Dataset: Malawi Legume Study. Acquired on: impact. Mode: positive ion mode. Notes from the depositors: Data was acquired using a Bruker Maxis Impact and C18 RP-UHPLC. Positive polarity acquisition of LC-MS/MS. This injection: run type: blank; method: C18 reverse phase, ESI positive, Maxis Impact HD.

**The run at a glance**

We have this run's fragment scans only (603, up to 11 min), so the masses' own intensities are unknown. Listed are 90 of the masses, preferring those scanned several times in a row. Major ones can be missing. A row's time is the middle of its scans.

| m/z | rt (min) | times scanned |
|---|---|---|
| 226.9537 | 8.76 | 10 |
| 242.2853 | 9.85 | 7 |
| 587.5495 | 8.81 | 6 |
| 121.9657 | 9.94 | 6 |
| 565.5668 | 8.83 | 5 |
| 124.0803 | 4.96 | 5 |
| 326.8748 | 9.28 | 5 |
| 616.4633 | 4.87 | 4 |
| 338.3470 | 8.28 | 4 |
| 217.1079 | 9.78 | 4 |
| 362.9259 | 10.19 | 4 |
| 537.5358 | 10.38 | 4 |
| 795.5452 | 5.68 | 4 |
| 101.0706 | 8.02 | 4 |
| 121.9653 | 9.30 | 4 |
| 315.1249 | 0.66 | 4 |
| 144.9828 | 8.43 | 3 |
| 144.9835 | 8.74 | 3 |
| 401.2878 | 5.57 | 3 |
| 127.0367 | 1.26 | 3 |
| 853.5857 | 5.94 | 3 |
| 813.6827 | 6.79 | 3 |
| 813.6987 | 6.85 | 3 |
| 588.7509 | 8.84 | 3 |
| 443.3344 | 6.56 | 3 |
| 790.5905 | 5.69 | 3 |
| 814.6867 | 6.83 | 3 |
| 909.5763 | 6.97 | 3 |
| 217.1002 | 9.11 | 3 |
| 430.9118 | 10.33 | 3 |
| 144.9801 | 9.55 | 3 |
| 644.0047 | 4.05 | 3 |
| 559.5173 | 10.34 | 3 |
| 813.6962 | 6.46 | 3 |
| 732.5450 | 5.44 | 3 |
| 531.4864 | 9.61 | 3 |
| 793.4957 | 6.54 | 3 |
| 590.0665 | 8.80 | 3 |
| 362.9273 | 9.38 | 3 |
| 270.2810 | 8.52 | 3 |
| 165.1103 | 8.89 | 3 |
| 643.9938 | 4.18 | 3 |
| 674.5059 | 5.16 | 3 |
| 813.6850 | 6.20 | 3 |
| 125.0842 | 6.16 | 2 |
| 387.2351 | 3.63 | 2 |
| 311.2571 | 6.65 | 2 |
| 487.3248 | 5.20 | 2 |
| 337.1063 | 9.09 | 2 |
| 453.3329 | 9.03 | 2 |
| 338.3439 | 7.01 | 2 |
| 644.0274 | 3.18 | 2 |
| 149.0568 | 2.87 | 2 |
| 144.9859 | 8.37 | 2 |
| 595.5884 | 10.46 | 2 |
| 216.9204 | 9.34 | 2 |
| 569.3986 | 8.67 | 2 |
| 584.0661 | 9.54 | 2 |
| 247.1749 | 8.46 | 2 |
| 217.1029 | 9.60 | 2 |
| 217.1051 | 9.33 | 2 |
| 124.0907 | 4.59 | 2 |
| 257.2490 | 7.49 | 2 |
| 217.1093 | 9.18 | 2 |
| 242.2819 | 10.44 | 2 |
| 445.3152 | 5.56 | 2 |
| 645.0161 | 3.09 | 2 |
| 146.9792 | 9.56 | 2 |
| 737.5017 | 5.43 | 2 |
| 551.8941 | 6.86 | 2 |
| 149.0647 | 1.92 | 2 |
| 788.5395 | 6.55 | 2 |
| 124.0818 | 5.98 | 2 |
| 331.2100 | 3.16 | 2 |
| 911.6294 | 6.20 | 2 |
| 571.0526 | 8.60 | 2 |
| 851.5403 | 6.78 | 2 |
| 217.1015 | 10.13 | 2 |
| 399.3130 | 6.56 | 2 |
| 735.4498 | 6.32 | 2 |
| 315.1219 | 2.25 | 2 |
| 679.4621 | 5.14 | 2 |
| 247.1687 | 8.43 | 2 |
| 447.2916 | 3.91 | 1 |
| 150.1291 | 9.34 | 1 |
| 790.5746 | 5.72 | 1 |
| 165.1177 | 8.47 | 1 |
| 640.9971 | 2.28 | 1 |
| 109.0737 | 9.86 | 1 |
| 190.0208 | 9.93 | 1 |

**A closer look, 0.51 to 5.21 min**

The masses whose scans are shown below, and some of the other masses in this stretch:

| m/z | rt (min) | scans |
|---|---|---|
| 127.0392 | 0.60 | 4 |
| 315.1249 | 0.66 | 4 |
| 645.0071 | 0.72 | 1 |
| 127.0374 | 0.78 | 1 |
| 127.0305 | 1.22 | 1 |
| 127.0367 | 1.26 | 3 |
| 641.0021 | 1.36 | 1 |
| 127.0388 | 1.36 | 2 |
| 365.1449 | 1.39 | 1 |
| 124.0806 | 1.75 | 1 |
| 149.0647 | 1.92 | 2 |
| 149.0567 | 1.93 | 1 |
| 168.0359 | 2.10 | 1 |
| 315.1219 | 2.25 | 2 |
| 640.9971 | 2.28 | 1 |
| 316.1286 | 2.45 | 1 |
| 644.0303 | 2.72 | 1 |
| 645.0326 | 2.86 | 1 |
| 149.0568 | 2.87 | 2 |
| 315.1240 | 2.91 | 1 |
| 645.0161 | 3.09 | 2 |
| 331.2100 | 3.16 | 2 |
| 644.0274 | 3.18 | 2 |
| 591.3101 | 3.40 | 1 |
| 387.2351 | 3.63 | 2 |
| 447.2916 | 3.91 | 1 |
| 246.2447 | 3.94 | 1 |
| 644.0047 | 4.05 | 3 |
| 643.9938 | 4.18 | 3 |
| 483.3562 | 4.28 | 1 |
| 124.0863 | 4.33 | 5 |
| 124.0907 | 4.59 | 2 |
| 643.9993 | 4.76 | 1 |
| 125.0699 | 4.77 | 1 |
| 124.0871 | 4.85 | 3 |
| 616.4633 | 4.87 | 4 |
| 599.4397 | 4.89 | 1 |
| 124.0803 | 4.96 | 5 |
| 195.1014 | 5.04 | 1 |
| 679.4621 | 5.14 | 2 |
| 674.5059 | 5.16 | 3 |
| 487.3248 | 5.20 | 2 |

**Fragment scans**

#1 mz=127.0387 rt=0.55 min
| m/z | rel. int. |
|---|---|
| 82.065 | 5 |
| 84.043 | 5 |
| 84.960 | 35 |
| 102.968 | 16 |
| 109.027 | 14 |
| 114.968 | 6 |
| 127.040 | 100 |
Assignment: Best ion formula, uncertain: C6H7O3+. This scan alone may not settle the call.

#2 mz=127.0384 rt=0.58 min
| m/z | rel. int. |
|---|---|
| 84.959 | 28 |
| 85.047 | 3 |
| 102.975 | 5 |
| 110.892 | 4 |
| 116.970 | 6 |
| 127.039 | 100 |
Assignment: Best ion formula, uncertain: C6H7O3+. This scan alone may not settle the call.

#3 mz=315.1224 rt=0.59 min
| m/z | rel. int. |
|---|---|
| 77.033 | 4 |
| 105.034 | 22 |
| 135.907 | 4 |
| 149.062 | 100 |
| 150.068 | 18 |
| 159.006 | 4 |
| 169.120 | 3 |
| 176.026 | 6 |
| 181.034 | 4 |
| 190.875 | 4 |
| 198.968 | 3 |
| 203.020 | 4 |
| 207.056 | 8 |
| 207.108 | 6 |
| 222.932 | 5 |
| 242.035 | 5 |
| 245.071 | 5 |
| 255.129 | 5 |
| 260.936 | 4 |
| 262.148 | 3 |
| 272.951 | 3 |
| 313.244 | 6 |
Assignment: Composition C18H19O5+; not identified further. This scan alone may not settle the call. Some main peaks are unassigned, so the spectrum may be mixed.

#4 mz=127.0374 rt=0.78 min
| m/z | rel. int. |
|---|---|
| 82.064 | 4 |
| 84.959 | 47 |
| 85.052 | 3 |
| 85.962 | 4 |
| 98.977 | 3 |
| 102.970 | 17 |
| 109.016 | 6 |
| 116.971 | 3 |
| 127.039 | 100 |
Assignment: Reads as inorganic or metal-containing ion. Confidence 0.80.

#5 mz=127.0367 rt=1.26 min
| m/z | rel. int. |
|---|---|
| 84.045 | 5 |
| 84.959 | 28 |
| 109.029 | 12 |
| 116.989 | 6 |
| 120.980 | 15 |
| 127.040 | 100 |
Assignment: Unassigned.

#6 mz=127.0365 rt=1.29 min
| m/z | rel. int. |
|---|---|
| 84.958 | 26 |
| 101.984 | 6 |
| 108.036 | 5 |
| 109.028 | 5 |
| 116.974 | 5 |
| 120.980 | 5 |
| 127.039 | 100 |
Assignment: Reads as inorganic or metal-containing ion. This scan alone may not settle the call. Confidence 0.52.

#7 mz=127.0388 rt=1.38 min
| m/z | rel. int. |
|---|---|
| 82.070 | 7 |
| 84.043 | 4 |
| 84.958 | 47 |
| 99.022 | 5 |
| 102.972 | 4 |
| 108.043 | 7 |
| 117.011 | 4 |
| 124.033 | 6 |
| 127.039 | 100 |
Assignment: Best ion formula, uncertain: C6H7O3+. This scan alone may not settle the call.

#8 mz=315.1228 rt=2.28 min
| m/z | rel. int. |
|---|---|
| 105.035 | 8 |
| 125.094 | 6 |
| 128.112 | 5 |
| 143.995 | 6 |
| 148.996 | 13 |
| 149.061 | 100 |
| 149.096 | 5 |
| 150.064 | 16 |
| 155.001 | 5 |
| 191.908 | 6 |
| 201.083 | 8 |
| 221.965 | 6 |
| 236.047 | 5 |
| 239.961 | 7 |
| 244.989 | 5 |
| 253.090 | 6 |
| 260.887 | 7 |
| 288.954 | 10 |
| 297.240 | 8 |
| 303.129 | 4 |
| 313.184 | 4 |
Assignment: Likely Diethylene glycol dibenzoate, O=C(OCCOCCOC(=O)c1ccccc1)c1ccccc1 (C18H18O5, [M+H]+). This scan alone may not settle the call. Confidence 0.81.
Peak assignments: 105.035 C7H5O+ benzoyl; 149.061 C9H9O2+; 149.096 C10H13O+
Candidates for C18H18O5 [M+H]+, with the chance of each: Diethylene glycol dibenzoate, O=C(OCCOCCOC(=O)c1ccccc1)c1ccccc1 81%; not listed 19%

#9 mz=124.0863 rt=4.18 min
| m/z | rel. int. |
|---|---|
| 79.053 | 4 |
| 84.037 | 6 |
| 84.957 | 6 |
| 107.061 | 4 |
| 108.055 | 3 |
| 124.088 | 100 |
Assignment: Composition C6H10N3+; not identified further. This scan alone may not settle the call.

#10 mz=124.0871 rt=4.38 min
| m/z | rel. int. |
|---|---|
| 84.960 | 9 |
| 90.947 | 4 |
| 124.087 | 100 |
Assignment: Best ion formula, uncertain: C6H10N3+. This scan alone may not settle the call.

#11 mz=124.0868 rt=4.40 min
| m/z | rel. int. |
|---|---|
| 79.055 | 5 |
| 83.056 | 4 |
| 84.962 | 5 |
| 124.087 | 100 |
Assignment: Composition C6H10N3+; not identified further.

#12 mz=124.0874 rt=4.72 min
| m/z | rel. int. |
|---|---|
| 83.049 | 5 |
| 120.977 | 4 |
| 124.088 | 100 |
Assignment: Best ion formula, uncertain: C6H10N3+. This scan alone may not settle the call. Confidence 0.63.
Candidates for C6H9N3 [M+H]+, with the chance of each: 2,5-dimethylpyrimidin-4-amine, Cc1ncc(C)c(N)n1 19%; 3,3'-Iminobispropanenitrile, N#CCCNCCC#N 5%; not listed 76%

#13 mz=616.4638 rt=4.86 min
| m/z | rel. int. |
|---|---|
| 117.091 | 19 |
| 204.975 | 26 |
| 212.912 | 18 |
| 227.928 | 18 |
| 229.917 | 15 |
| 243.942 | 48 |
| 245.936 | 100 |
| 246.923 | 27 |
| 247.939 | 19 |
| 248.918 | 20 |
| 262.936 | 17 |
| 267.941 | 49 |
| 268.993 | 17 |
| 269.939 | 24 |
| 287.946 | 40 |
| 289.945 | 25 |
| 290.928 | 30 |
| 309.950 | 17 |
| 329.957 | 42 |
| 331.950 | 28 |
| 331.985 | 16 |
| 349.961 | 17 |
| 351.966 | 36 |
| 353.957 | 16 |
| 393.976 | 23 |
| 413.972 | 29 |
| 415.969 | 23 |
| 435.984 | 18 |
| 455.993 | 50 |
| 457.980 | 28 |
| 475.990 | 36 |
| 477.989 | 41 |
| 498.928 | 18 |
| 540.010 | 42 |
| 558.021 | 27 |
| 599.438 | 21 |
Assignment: Best ion formula, uncertain: C30H66NO11+. Some main peaks are unassigned, so the spectrum may be mixed.

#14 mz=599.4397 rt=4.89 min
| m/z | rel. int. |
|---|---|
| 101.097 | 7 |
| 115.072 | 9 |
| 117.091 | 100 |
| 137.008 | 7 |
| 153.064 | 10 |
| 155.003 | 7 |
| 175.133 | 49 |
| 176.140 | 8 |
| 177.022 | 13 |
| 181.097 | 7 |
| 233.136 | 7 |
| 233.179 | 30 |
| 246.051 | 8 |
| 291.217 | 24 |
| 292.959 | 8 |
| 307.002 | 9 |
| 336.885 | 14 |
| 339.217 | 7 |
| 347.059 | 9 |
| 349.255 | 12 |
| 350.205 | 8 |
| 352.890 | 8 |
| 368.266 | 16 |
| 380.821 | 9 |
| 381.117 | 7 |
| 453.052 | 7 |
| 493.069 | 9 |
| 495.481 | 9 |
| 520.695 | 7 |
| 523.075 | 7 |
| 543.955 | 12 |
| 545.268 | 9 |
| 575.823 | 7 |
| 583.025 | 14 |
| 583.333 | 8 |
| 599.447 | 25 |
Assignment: Tentatively PPG (10), CC(O)COC(C)COC(C)COC(C)COC(C)COC(C)COC(C)COC(C)COC(C)COC(C)CO (C30H62O11, [M+H]+). Confidence 0.54. Likely class: Organooxygen compounds.
Peak assignments: 101.097 C6H13O+; 117.091 C6H13O2+; 137.008 C3H5O6+; 175.133 C9H19O3+; 291.217 C15H31O5+
Candidates for C30H62O11 [M+H]+, with the chance of each: PPG (10), CC(O)COC(C)COC(C)COC(C)COC(C)COC(C)COC(C)COC(C)COC(C)COC(C)CO 54%; CC(O)COC(C)COC(C)COC(C)COC(C)COCC(C)OCC(C)OCC(C)OCC(C)OCC(C)O 19%; not listed 27%

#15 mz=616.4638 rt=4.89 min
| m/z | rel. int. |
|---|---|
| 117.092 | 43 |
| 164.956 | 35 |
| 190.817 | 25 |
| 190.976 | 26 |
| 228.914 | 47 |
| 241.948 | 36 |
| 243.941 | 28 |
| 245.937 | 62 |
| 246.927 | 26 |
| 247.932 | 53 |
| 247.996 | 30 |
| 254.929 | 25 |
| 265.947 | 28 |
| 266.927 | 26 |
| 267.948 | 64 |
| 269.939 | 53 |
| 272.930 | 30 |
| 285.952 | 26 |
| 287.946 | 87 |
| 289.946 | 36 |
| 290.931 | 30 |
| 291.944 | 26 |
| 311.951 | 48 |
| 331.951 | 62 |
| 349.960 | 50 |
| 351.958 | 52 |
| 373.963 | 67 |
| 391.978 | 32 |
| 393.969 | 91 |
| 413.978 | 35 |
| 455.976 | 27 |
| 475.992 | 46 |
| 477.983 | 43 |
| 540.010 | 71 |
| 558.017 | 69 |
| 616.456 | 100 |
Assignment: Appears at about the same time as scan 14, and the two masses fit one molecule, C30H62O11, as [M+H]+ there and [M+NH4]+ here. Going by this scan only: By mass alone: 117.092 C6H13O2+.

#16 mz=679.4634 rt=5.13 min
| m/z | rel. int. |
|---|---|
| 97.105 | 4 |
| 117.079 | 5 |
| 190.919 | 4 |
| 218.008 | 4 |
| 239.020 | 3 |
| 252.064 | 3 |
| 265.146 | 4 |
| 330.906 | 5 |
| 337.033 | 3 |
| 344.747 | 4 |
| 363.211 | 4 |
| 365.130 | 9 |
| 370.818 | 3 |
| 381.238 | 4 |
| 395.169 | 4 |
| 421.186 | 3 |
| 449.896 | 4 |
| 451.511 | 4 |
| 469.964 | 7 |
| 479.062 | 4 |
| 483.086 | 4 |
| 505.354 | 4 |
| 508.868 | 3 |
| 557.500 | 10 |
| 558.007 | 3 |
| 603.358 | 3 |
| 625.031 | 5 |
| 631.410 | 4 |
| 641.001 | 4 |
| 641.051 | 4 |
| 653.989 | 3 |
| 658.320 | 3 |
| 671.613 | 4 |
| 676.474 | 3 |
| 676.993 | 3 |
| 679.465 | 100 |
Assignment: Best ion formula, uncertain: C33H68NaO12+. This ion alone may not settle the call.

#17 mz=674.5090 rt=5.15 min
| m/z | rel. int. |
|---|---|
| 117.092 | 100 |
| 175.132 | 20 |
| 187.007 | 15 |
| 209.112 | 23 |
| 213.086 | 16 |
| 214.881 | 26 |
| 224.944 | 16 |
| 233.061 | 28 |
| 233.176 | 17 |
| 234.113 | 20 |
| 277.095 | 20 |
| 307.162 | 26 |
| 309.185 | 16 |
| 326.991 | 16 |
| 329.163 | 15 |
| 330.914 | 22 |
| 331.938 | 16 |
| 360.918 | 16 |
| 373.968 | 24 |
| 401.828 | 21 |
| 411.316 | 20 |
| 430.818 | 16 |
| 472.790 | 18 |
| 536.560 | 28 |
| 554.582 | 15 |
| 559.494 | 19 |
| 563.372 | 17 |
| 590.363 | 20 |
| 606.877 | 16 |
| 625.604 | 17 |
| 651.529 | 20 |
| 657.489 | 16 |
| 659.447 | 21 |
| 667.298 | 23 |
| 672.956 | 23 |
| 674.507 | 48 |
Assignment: Best ion formula, uncertain: C33H72NO12+. This scan alone may not settle the call. Some main peaks are unassigned, so the spectrum may be mixed.

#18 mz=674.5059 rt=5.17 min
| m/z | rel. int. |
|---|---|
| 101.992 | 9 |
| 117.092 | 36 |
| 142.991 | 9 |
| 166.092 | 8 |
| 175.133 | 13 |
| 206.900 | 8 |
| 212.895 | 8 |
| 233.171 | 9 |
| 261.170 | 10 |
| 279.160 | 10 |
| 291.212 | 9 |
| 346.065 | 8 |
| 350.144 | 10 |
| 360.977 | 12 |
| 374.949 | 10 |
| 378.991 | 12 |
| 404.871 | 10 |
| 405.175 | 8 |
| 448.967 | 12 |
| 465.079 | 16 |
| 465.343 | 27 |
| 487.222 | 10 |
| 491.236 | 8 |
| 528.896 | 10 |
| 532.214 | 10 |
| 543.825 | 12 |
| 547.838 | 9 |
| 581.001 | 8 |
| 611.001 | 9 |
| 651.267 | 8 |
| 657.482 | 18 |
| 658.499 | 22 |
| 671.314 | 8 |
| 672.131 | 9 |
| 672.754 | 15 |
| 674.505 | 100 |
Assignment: Best ion formula, uncertain: C33H72NO12+. This scan alone may not settle the call.

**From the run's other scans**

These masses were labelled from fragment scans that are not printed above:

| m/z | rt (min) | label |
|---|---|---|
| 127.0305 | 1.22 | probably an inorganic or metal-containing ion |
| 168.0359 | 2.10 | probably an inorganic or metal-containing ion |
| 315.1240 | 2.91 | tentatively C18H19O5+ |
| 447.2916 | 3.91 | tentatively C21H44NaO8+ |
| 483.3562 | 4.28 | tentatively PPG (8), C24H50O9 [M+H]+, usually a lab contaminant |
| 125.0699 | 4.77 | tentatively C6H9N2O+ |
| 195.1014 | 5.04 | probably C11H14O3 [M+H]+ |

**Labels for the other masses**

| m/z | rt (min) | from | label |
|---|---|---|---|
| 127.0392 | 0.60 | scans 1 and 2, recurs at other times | tentatively C6H7O3+ (perhaps background, or a peak's tail) |
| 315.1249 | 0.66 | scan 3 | probably C18H19O5+ (the spectrum may be mixed) |
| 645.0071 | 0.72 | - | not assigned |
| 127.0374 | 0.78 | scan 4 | probably an inorganic or metal-containing ion |
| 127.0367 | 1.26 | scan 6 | probably an inorganic or metal-containing ion |
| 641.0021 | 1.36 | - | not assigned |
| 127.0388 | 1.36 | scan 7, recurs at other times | tentatively C6H7O3+ (perhaps background, or a peak's tail) |
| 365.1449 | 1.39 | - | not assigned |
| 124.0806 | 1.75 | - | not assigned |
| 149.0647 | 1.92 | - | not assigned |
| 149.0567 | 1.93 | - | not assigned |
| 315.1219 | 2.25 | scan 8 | likely Diethylene glycol dibenzoate, C18H18O5 [M+H]+, usually a lab contaminant |
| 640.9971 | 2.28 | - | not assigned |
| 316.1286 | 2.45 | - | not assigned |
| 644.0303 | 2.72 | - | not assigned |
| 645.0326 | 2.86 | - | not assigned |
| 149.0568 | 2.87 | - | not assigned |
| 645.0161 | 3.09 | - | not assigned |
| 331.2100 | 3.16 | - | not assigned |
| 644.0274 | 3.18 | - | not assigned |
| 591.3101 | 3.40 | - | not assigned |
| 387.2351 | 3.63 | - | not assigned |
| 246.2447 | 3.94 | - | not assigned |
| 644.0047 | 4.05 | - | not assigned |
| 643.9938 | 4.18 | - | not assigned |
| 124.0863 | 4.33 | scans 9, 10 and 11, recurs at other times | probably C6H10N3+ (perhaps background, or a peak's tail) |
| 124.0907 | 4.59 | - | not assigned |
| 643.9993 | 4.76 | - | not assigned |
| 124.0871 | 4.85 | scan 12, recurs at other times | tentatively C6H10N3+ (perhaps background, or a peak's tail) |
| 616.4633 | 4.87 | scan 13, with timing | probably [M+NH4]+ of the molecule that gives 599.4397 (tentatively PPG (10)), usually a lab contaminant |
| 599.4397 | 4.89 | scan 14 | tentatively PPG (10), C30H62O11 [M+H]+, usually a lab contaminant |
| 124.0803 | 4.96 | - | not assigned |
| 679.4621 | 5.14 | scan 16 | tentatively C33H68NaO12+ |
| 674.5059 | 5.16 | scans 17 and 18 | tentatively C33H72NO12+ (the spectrum may be mixed) |
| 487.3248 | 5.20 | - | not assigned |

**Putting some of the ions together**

- At 4.89 min, 2 masses probably come from one molecule, tentatively PPG (10) (C30H62O11), usually a lab contaminant: 599.4397 [M+H]+ and 616.4633 [M+NH4]+.